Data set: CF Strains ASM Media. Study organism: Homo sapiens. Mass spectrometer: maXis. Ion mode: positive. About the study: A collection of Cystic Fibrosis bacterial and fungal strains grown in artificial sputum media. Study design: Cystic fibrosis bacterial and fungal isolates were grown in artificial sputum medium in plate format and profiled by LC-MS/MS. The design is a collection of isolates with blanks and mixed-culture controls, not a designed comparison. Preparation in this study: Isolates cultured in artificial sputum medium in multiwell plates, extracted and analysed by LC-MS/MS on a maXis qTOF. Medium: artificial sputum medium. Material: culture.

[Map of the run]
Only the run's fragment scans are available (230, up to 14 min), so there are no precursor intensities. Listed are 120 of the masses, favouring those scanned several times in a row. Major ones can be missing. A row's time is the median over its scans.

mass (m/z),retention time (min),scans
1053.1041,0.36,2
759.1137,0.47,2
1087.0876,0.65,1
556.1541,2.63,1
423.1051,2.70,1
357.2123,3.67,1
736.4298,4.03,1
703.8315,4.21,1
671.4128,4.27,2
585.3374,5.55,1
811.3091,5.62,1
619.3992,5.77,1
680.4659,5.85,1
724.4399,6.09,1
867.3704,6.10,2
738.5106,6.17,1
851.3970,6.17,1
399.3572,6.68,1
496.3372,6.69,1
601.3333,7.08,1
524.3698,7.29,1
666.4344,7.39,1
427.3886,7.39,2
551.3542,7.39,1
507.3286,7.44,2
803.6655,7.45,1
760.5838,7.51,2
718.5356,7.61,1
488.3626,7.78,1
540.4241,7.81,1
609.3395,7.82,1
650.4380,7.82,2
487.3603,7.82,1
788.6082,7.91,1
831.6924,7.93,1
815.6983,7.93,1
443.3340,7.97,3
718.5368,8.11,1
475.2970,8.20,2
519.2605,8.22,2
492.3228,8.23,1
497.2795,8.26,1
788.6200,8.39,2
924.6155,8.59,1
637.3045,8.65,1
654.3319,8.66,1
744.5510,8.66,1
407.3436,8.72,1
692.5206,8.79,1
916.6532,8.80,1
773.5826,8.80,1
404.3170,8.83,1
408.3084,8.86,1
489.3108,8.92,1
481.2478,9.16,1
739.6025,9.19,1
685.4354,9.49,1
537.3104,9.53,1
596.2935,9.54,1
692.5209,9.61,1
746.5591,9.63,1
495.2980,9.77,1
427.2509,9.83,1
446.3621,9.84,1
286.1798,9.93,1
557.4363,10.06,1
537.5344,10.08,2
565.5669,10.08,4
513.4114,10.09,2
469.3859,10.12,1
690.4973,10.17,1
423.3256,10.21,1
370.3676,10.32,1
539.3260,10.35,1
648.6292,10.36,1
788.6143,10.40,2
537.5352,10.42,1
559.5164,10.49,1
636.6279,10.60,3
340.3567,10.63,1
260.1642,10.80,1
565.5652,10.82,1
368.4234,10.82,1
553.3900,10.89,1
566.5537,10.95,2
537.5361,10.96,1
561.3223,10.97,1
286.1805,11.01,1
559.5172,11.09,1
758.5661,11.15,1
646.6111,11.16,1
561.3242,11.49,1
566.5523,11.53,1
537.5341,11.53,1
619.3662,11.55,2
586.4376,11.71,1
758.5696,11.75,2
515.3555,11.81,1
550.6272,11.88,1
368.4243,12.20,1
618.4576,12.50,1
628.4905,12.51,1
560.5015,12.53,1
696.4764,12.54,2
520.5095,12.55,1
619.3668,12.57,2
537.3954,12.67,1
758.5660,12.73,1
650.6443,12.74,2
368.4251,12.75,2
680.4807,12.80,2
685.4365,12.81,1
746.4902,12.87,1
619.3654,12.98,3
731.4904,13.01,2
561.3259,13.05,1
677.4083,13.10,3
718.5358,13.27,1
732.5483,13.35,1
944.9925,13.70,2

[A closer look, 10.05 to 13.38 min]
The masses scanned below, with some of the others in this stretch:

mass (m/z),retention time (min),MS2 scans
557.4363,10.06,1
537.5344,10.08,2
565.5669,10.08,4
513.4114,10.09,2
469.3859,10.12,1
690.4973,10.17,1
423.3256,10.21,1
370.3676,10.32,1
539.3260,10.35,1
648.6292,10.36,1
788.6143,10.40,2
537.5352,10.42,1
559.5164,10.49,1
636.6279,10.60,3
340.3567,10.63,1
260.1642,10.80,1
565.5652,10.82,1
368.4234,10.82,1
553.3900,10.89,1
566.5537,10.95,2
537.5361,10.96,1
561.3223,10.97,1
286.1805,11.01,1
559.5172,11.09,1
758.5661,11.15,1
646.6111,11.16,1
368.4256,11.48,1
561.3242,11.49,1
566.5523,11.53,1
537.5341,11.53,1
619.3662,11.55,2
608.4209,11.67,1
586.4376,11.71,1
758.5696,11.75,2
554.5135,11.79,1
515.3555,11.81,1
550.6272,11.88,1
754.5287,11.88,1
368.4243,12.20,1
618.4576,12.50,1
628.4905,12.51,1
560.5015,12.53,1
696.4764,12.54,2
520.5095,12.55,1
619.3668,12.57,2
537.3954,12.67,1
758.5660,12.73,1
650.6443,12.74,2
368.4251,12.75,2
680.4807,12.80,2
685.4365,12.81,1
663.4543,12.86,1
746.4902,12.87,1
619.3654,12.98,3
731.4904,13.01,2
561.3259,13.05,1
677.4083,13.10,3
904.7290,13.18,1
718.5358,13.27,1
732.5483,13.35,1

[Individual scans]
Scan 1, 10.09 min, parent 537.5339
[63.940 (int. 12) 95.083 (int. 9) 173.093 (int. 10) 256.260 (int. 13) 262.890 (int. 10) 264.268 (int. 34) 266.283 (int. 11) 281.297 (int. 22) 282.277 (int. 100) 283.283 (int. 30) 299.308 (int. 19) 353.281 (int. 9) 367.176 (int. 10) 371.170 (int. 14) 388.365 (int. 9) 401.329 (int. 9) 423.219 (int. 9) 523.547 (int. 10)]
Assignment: Tentative composition C34H69N2O2+.
Possible structures for C34H68N2O2 [M+H]+ (probability):
- 0.20 N-[2-(hexadecanoylamino)ethyl]hexadecanamide, CCCCCCCCCCCCCCCC(=O)NCCNC(=O)CCCCCCCCCCCCCCC
- 0.04 2-hexyl-N-[2-(2-hexyldecanoylamino)ethyl]decanamide, CCCCCCCCC(CCCCCC)C(=O)NCCNC(=O)C(CCCCCC)CCCCCCCC
- 0.76 not listed
Peak formulas, by exact mass:
- 299.308: C18H39N2O+
- 282.277: C18H36NO+
- 281.297: C18H37N2+
- 266.283: C18H36N+
- 264.268: C18H34N+

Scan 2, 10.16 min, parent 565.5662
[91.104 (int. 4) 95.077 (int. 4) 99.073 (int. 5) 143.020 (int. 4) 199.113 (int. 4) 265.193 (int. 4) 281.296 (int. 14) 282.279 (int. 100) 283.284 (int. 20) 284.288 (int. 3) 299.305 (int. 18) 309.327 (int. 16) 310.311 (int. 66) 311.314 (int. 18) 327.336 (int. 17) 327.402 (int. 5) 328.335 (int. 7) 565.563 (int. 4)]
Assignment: [M+H]+ of C36H72N2O2; probably N-[2-(hexadecanoylamino)ethyl]octadecanamide, CCCCCCCCCCCCCCCCCC(=O)NCCNC(=O)CCCCCCCCCCCCCCC or a near isomer.
Peak formulas, by exact mass:
- 565.563: precursor
- 327.336: C20H43N2O+
- 310.311: C20H40NO+
- 309.327: C20H41N2+
- 299.305: C18H39N2O+
- 282.279: C18H36NO+
- 281.296: C18H37N2+

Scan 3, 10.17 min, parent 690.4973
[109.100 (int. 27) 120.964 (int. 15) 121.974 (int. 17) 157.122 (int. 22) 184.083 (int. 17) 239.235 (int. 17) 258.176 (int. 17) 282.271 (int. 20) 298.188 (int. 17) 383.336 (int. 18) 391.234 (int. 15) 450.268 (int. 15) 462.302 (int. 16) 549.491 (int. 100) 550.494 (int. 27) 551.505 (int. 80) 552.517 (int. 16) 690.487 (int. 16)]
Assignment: Tentative composition C33H72NO13+. This spectrum alone may not be enough to confirm it.

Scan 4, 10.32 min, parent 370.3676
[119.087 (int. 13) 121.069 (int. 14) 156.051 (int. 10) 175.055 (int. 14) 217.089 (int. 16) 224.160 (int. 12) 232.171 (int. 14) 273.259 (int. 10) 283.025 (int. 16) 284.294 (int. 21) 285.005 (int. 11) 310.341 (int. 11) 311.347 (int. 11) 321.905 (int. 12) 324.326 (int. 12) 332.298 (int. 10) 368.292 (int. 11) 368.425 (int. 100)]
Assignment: Mass differences fit C2H6O to 324.326. Fragments with one fitting formula: 119.087 C9H11+.

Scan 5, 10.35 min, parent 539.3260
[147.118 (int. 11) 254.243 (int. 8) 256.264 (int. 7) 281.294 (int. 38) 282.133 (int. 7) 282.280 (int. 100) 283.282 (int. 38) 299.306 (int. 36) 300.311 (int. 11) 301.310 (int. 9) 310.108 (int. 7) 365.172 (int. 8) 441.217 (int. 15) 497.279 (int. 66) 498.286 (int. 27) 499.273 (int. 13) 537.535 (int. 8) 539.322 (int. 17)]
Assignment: Tentative composition C31H49NaO4P+. This ion alone may not settle the call. Much of the strong signal is not assigned to this ion.

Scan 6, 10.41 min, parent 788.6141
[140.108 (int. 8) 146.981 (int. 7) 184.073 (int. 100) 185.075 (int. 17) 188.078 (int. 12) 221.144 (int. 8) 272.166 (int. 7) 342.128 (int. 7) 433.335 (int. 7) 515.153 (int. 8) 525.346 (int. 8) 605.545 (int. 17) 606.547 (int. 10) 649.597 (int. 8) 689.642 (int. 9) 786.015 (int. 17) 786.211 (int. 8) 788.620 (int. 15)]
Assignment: C44H87NO8P+; most likely C44H86NO8P as [M+H]+. No structure assigned. Class: Glycerophospholipids.
Peak formulas, by exact mass:
- 788.620: precursor
- 606.547: C38H72NO4+
- 272.166: C17H22NO2+
- 184.073: C5H15NO4P+

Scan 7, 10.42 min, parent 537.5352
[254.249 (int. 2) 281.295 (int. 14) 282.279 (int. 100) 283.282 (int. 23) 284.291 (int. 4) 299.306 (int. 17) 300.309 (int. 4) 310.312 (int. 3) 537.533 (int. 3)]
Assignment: Tentatively N-[2-(hexadecanoylamino)ethyl]hexadecanamide, CCCCCCCCCCCCCCCC(=O)NCCNC(=O)CCCCCCCCCCCCCCC or a related isomer (C34H68N2O2, [M+H]+). Class: Fatty Acyls.
Peak formulas, by exact mass:
- 537.533: precursor
- 299.306: C18H39N2O+
- 282.279: C18H36NO+
- 281.295: C18H37N2+

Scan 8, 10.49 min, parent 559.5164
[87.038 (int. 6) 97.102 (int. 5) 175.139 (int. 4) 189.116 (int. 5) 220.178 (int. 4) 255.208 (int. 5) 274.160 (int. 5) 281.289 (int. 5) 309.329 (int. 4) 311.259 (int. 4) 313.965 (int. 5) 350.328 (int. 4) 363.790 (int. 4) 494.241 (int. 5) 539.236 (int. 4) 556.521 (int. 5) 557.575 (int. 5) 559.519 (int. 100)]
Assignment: Appears at about the same time as scan 7, and together they fit one molecule, C34H68N2O2, as [M+H]+ there and [M+Na]+ here. So this ion is probably C34H68N2NaO2+.

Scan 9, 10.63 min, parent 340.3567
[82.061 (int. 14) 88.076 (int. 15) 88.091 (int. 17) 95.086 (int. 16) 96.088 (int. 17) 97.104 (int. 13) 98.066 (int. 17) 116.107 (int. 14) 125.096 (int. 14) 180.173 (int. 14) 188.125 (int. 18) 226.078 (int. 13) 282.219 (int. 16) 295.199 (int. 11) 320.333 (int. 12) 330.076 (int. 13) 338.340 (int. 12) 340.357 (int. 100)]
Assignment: Tentative composition C22H46NO+. This scan alone may not settle the call.

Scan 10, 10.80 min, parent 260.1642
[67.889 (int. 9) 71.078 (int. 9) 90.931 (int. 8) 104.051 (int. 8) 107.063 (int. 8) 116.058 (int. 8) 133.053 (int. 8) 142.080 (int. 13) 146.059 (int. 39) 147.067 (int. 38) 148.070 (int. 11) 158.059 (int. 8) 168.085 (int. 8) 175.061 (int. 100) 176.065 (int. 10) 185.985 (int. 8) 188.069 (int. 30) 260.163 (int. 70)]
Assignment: Composition C16H22NO2+; not identified further. This scan alone may not settle the call.

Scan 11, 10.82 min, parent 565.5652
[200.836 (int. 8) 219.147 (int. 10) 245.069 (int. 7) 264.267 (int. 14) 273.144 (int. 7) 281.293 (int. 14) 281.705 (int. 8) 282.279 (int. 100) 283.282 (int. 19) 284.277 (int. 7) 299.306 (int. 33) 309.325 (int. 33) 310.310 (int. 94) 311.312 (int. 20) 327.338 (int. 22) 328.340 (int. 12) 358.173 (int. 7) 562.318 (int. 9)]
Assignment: Tentatively N-[2-(hexadecanoylamino)ethyl]octadecanamide, CCCCCCCCCCCCCCCCCC(=O)NCCNC(=O)CCCCCCCCCCCCCCC or a related isomer (C36H72N2O2, [M+H]+).
Peak formulas, by exact mass:
- 327.338: C20H43N2O+
- 310.310: C20H40NO+
- 309.325: C20H41N2+
- 299.306: C18H39N2O+
- 282.279: C18H36NO+
- 281.293: C18H37N2+
- 264.267: C18H34N+

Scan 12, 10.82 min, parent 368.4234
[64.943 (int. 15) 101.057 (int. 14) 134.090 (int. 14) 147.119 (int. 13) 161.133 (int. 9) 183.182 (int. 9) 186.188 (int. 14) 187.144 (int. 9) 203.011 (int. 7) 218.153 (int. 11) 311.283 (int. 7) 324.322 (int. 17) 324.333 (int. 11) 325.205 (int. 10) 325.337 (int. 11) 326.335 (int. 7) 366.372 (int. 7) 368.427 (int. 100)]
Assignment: Tentative composition C25H54N+. This scan alone may not settle the call. Much of the strong signal is not assigned to this ion.

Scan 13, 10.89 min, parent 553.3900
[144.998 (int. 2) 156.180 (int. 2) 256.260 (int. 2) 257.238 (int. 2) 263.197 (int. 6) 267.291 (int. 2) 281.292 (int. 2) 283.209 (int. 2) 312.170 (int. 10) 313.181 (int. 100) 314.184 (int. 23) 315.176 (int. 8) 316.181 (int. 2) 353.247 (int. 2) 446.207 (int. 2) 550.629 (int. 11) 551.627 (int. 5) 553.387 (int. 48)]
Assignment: Tentative composition C30H58NaO5S+.
Possible structures for C30H58O5S [M+Na]+ (probability):
- 0.35 Didodecyl 3,3'-sulphinylbispropionate, CCCCCCCCCCCCOC(=O)CC[S+]([O-])CCC(=O)OCCCCCCCCCCCC
- 0.65 not listed
Peak formulas, by exact mass:
- 553.387: precursor
- 263.197: C15H28NaO2+

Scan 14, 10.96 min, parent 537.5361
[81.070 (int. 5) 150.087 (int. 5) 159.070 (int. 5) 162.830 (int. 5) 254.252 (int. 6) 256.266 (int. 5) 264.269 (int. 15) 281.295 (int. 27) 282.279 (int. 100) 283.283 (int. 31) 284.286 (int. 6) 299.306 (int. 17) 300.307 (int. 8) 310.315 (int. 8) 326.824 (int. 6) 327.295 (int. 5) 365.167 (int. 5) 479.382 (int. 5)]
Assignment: C34H69N2O2+; most likely C34H68N2O2 as [M+H]+. No structure assigned.
Possible structures for C34H68N2O2 [M+H]+ (probability):
- 0.29 N-[2-(hexadecanoylamino)ethyl]hexadecanamide, CCCCCCCCCCCCCCCC(=O)NCCNC(=O)CCCCCCCCCCCCCCC
- 0.04 2-hexyl-N-[2-(2-hexyldecanoylamino)ethyl]decanamide, CCCCCCCCC(CCCCCC)C(=O)NCCNC(=O)C(CCCCCC)CCCCCCCC
- 0.67 not listed
Peak formulas, by exact mass:
- 299.306: C18H39N2O+
- 282.279: C18H36NO+
- 281.295: C18H37N2+
- 264.269: C18H34N+
- 256.266: C16H34NO+
- 81.070: C6H9+

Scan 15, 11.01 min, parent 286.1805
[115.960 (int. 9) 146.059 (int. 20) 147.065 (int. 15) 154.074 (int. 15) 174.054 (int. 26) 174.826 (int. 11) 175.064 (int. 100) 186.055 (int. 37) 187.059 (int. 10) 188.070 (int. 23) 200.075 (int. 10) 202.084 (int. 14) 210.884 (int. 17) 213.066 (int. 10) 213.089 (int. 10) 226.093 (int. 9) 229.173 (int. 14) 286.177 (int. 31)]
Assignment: C18H24NO2+; most likely C18H23NO2 as [M+H]+. No structure assigned. This scan alone may not settle the call.
Peak formulas, by exact mass:
- 286.177: precursor
- 188.070: C11H10NO2+
- 186.055: C11H8NO2+
- 174.054: C10H8NO2+
- 146.059: C9H8NO+

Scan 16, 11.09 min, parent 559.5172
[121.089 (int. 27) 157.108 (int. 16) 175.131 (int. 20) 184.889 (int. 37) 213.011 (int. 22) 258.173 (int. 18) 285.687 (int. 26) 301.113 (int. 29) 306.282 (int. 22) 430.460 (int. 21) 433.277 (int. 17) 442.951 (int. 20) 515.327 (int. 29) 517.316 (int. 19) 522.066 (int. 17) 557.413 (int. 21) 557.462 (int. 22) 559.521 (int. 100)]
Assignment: Composition C34H68N2NaO2+; not identified further. This ion alone may not settle the call.

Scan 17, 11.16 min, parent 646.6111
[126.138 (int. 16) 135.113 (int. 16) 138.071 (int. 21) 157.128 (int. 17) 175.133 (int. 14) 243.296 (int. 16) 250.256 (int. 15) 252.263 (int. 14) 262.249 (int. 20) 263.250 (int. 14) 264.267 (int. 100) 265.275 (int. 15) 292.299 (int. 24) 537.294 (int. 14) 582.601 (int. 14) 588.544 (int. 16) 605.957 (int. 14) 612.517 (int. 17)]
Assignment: C42H80NO3+; most likely C42H79NO3 as [M+H]+. No structure assigned. Much of the strong signal is not assigned to this ion.

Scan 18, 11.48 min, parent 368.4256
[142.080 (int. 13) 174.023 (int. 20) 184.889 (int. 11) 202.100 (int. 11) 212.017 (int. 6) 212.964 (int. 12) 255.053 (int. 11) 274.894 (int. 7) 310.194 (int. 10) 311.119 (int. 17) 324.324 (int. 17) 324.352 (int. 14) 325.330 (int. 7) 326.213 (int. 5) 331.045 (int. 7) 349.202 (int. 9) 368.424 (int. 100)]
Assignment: Tentative composition C25H54N+. This scan alone may not settle the call. Much of the strong signal is not assigned to this ion.

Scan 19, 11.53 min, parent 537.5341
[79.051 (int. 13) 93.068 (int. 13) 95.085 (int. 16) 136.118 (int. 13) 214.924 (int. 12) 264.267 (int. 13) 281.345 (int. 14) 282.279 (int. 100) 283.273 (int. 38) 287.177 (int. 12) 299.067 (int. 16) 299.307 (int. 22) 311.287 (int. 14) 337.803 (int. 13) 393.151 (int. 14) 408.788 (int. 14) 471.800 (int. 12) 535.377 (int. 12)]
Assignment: Tentative composition C34H69N2O2+. Much of the strong signal is not assigned to this ion.

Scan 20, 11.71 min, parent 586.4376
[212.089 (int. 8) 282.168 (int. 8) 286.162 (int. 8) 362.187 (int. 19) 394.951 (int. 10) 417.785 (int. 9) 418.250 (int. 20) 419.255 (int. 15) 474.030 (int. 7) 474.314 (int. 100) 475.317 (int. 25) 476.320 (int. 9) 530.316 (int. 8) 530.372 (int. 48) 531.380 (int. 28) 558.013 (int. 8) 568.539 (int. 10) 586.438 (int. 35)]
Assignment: Tentative composition C38H56N3O2+. This scan alone may not settle the call.
Peak formulas, by exact mass:
- 586.438: precursor
- 530.372: C34H48N3O2+
- 474.314: C30H40N3O2+
- 418.250: C26H32N3O2+
- 362.187: C22H24N3O2+

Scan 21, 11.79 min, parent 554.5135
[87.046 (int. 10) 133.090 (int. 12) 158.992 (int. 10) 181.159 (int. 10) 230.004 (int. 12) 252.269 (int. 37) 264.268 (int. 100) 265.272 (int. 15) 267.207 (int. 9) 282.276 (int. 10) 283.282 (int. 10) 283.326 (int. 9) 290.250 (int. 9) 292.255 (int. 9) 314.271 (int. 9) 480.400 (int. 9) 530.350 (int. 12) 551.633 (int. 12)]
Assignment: Likely the lipid Cer 34:1;O3 (C34H67NO4, [M+H]+).
Peak formulas, by exact mass:
- 314.271: C18H36NO3+
- 290.250: C19H32NO+
- 264.268: C18H34N+
- 252.269: C17H34N+
- 181.159: C12H21O+

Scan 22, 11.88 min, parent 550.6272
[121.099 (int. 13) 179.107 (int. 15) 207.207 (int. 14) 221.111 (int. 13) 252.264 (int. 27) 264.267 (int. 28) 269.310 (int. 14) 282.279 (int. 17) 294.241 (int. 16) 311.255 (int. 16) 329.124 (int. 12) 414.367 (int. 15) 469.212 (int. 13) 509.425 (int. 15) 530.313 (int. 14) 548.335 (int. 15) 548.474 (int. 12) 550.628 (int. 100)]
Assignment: Tentative composition C38H80N+. Much of the strong signal is not assigned to this ion.

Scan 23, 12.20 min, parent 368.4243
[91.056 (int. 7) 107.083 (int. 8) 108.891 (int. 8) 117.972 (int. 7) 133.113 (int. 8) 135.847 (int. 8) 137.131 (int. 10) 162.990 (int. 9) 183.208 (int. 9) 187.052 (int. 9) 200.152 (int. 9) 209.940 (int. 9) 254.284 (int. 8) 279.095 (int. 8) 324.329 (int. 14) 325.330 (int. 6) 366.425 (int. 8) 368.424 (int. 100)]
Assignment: Tentative composition C25H54N+. This scan alone may not settle the call.

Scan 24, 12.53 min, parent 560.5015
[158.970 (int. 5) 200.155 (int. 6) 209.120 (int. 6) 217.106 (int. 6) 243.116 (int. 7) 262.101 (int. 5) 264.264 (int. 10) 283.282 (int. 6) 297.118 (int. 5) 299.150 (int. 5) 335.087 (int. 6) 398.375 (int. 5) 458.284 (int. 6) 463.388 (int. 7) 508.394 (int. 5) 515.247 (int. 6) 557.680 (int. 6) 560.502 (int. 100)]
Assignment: Composition C34H67NNaO3+; not identified further. This ion alone may not settle the call.

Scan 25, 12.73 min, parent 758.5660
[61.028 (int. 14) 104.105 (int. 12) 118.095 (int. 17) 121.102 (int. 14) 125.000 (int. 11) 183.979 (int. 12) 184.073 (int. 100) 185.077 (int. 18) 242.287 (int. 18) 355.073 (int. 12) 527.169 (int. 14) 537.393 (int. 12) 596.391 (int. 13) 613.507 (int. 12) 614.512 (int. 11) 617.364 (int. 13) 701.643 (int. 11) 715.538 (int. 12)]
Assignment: Likely the lipid PC 34:2 (C42H80NO8P, [M+H]+).
Peak formulas, by exact mass:
- 614.512: C39H68NO4+
- 537.393: C28H58O7P+
- 184.073: C5H15NO4P+
- 125.000: C2H6O4P+
- 121.102: C9H13+
- 61.028: C2H5O2+

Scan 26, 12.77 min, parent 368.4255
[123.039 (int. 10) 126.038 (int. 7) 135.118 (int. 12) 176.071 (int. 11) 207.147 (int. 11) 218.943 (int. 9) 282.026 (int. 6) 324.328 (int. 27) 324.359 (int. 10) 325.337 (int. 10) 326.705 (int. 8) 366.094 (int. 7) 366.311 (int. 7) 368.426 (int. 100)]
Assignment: Tentative composition C25H54N+.

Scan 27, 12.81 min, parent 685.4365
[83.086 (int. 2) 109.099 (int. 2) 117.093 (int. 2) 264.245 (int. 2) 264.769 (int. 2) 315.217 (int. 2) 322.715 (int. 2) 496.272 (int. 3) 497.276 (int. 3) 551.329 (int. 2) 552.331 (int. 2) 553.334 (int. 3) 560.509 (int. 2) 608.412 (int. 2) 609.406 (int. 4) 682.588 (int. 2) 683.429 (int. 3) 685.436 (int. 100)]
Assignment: Tentative composition C42H63NaO4P+. This ion alone may not settle the call.

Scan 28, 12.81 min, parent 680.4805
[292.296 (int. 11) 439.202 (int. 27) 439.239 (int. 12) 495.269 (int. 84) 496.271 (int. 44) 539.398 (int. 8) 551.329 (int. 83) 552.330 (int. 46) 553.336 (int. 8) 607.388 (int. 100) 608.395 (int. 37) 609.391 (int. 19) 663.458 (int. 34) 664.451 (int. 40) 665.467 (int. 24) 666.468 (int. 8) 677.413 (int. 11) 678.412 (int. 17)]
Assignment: Tentative composition C42H67NO4P+. Class: Organic phosphoric acids and derivatives.
Peak formulas, by exact mass:
- 664.451: C41H63NO4P+
- 663.458: C42H64O4P+
- 607.388: C38H56O4P+
- 551.329: C34H48O4P+
- 495.269: C30H40O4P+
- 439.239: C27H36O3P+
- 439.202: C26H32O4P+

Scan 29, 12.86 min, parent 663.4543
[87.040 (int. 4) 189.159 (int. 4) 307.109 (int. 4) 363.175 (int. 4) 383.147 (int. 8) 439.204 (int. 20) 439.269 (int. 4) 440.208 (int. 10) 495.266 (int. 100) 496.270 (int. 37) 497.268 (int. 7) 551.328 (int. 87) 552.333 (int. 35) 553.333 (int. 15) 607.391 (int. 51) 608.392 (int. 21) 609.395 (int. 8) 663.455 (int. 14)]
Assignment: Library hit: Tris(2,4-di-tert-butylphenyl)phosphate; C42H63O4P; [M+H]+; CC(C)(C)c1ccc(OP(=O)(Oc2ccc(C(C)(C)C)cc2C(C)(C)C)Oc2ccc(C(C)(C)C)cc2C(C)(C)C)c(C(C)(C)C)c1. A positional isomer or stereoisomer could give the same spectrum.
Peak formulas, by exact mass:
- 663.455: precursor
- 607.391: C38H56O4P+
- 551.328: C34H48O4P+
- 495.266: C30H40O4P+
- 439.204: C26H32O4P+

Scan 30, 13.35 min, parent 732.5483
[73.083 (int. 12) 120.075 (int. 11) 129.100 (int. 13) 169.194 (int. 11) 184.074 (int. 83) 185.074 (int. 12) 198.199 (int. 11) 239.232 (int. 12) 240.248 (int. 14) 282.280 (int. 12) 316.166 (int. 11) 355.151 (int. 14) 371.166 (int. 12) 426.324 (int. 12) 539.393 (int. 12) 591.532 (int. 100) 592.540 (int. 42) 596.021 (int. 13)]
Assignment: Tentative composition C40H79NO8P+.
Peak formulas, by exact mass:
- 592.540: C34H75NO4P+
- 591.532: C38H71O4+
- 426.324: C24H44NO5+
- 316.166: C15H27NO4P+
- 282.280: C18H36NO+
- 184.074: C5H15NO4P+
- 169.194: C12H25+

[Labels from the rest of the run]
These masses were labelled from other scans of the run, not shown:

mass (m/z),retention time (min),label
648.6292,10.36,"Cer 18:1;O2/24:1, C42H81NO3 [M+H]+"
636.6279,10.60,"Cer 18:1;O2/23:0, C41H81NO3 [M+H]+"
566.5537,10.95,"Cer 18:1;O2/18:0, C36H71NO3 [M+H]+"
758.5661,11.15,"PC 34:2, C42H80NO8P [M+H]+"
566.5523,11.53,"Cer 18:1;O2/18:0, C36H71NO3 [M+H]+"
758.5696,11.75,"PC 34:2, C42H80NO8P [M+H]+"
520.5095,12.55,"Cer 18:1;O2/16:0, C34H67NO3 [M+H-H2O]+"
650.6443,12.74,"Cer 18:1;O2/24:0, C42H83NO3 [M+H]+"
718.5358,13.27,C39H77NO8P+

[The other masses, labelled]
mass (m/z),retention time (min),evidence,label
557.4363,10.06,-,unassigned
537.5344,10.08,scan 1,tentatively C34H69N2O2+
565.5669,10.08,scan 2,"likely N-[2-(hexadecanoylamino)ethyl]octadecanamide or an isomer, C36H72N2O2 [M+H]+, usually a lab contaminant"
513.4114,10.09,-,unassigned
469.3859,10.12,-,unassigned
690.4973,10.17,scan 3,tentatively C33H72NO13+
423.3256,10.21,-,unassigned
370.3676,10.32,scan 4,unassigned
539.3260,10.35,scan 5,tentatively C31H49NaO4P+ (the spectrum may be mixed)
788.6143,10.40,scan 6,probably C44H86NO8P [M+H]+
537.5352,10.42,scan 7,"tentatively N-[2-(hexadecanoylamino)ethyl]hexadecanamide or an isomer, C34H68N2O2 [M+H]+, usually a lab contaminant"
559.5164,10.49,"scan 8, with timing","probably [M+Na]+ of the molecule that gives 537.5352 (tentatively N-[2-(hexadecanoylamino)ethyl]hexadecanamide or an isomer), usually a lab contaminant"
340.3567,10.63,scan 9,tentatively C22H46NO+
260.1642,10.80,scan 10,probably C16H22NO2+
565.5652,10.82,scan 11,"tentatively N-[2-(hexadecanoylamino)ethyl]octadecanamide or an isomer, C36H72N2O2 [M+H]+, usually a lab contaminant"
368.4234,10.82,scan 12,tentatively C25H54N+ (the spectrum may be mixed)
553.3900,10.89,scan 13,tentatively C30H58NaO5S+
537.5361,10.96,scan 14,probably C34H68N2O2 [M+H]+
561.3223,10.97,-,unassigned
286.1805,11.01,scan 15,probably C18H23NO2 [M+H]+
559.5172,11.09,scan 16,probably C34H68N2NaO2+
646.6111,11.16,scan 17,probably C42H79NO3 [M+H]+ (the spectrum may be mixed)
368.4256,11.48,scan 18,tentatively C25H54N+ (the spectrum may be mixed)
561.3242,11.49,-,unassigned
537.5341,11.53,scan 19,tentatively C34H69N2O2+ (the spectrum may be mixed)
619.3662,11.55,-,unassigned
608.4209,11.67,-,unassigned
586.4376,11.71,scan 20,tentatively C38H56N3O2+
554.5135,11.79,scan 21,"likely Cer 34:1;O3, C34H67NO4 [M+H]+"
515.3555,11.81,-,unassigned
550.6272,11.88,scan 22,tentatively C38H80N+ (the spectrum may be mixed)
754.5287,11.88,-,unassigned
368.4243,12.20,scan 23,tentatively C25H54N+
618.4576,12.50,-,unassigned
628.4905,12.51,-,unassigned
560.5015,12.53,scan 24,probably C34H67NNaO3+
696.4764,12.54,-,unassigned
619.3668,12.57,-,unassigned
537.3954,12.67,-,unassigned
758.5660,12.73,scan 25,"likely PC 34:2, C42H80NO8P [M+H]+"
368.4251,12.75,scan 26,tentatively C25H54N+
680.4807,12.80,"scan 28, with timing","probably [M+NH4]+ of the molecule that gives 663.4543 (putatively Tris(2,4-di-tert-butylphenyl)phosphate), usually a lab contaminant"
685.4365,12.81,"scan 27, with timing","probably [M+Na]+ of the molecule that gives 663.4543 (putatively Tris(2,4-di-tert-butylphenyl)phosphate), usually a lab contaminant"
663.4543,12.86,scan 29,"putatively Tris(2,4-di-tert-butylphenyl)phosphate, C42H63O4P [M+H]+, usually a lab contaminant"
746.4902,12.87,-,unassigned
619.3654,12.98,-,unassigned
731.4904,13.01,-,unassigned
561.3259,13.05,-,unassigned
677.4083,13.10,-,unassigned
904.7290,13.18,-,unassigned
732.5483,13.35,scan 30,tentatively C40H79NO8P+

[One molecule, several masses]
- At 10.42 min, 2 masses probably come from one molecule, tentatively N-[2-(hexadecanoylamino)ethyl]hexadecanamide or an isomer (C34H68N2O2), usually a lab contaminant: 537.5352 [M+H]+ and 559.5164 [M+Na]+.
- At 12.86 min, 3 masses probably come from one molecule, putatively Tris(2,4-di-tert-butylphenyl)phosphate (C42H63O4P), usually a lab contaminant: 663.4543 [M+H]+, 685.4365 [M+Na]+ and 680.4807 [M+NH4]+.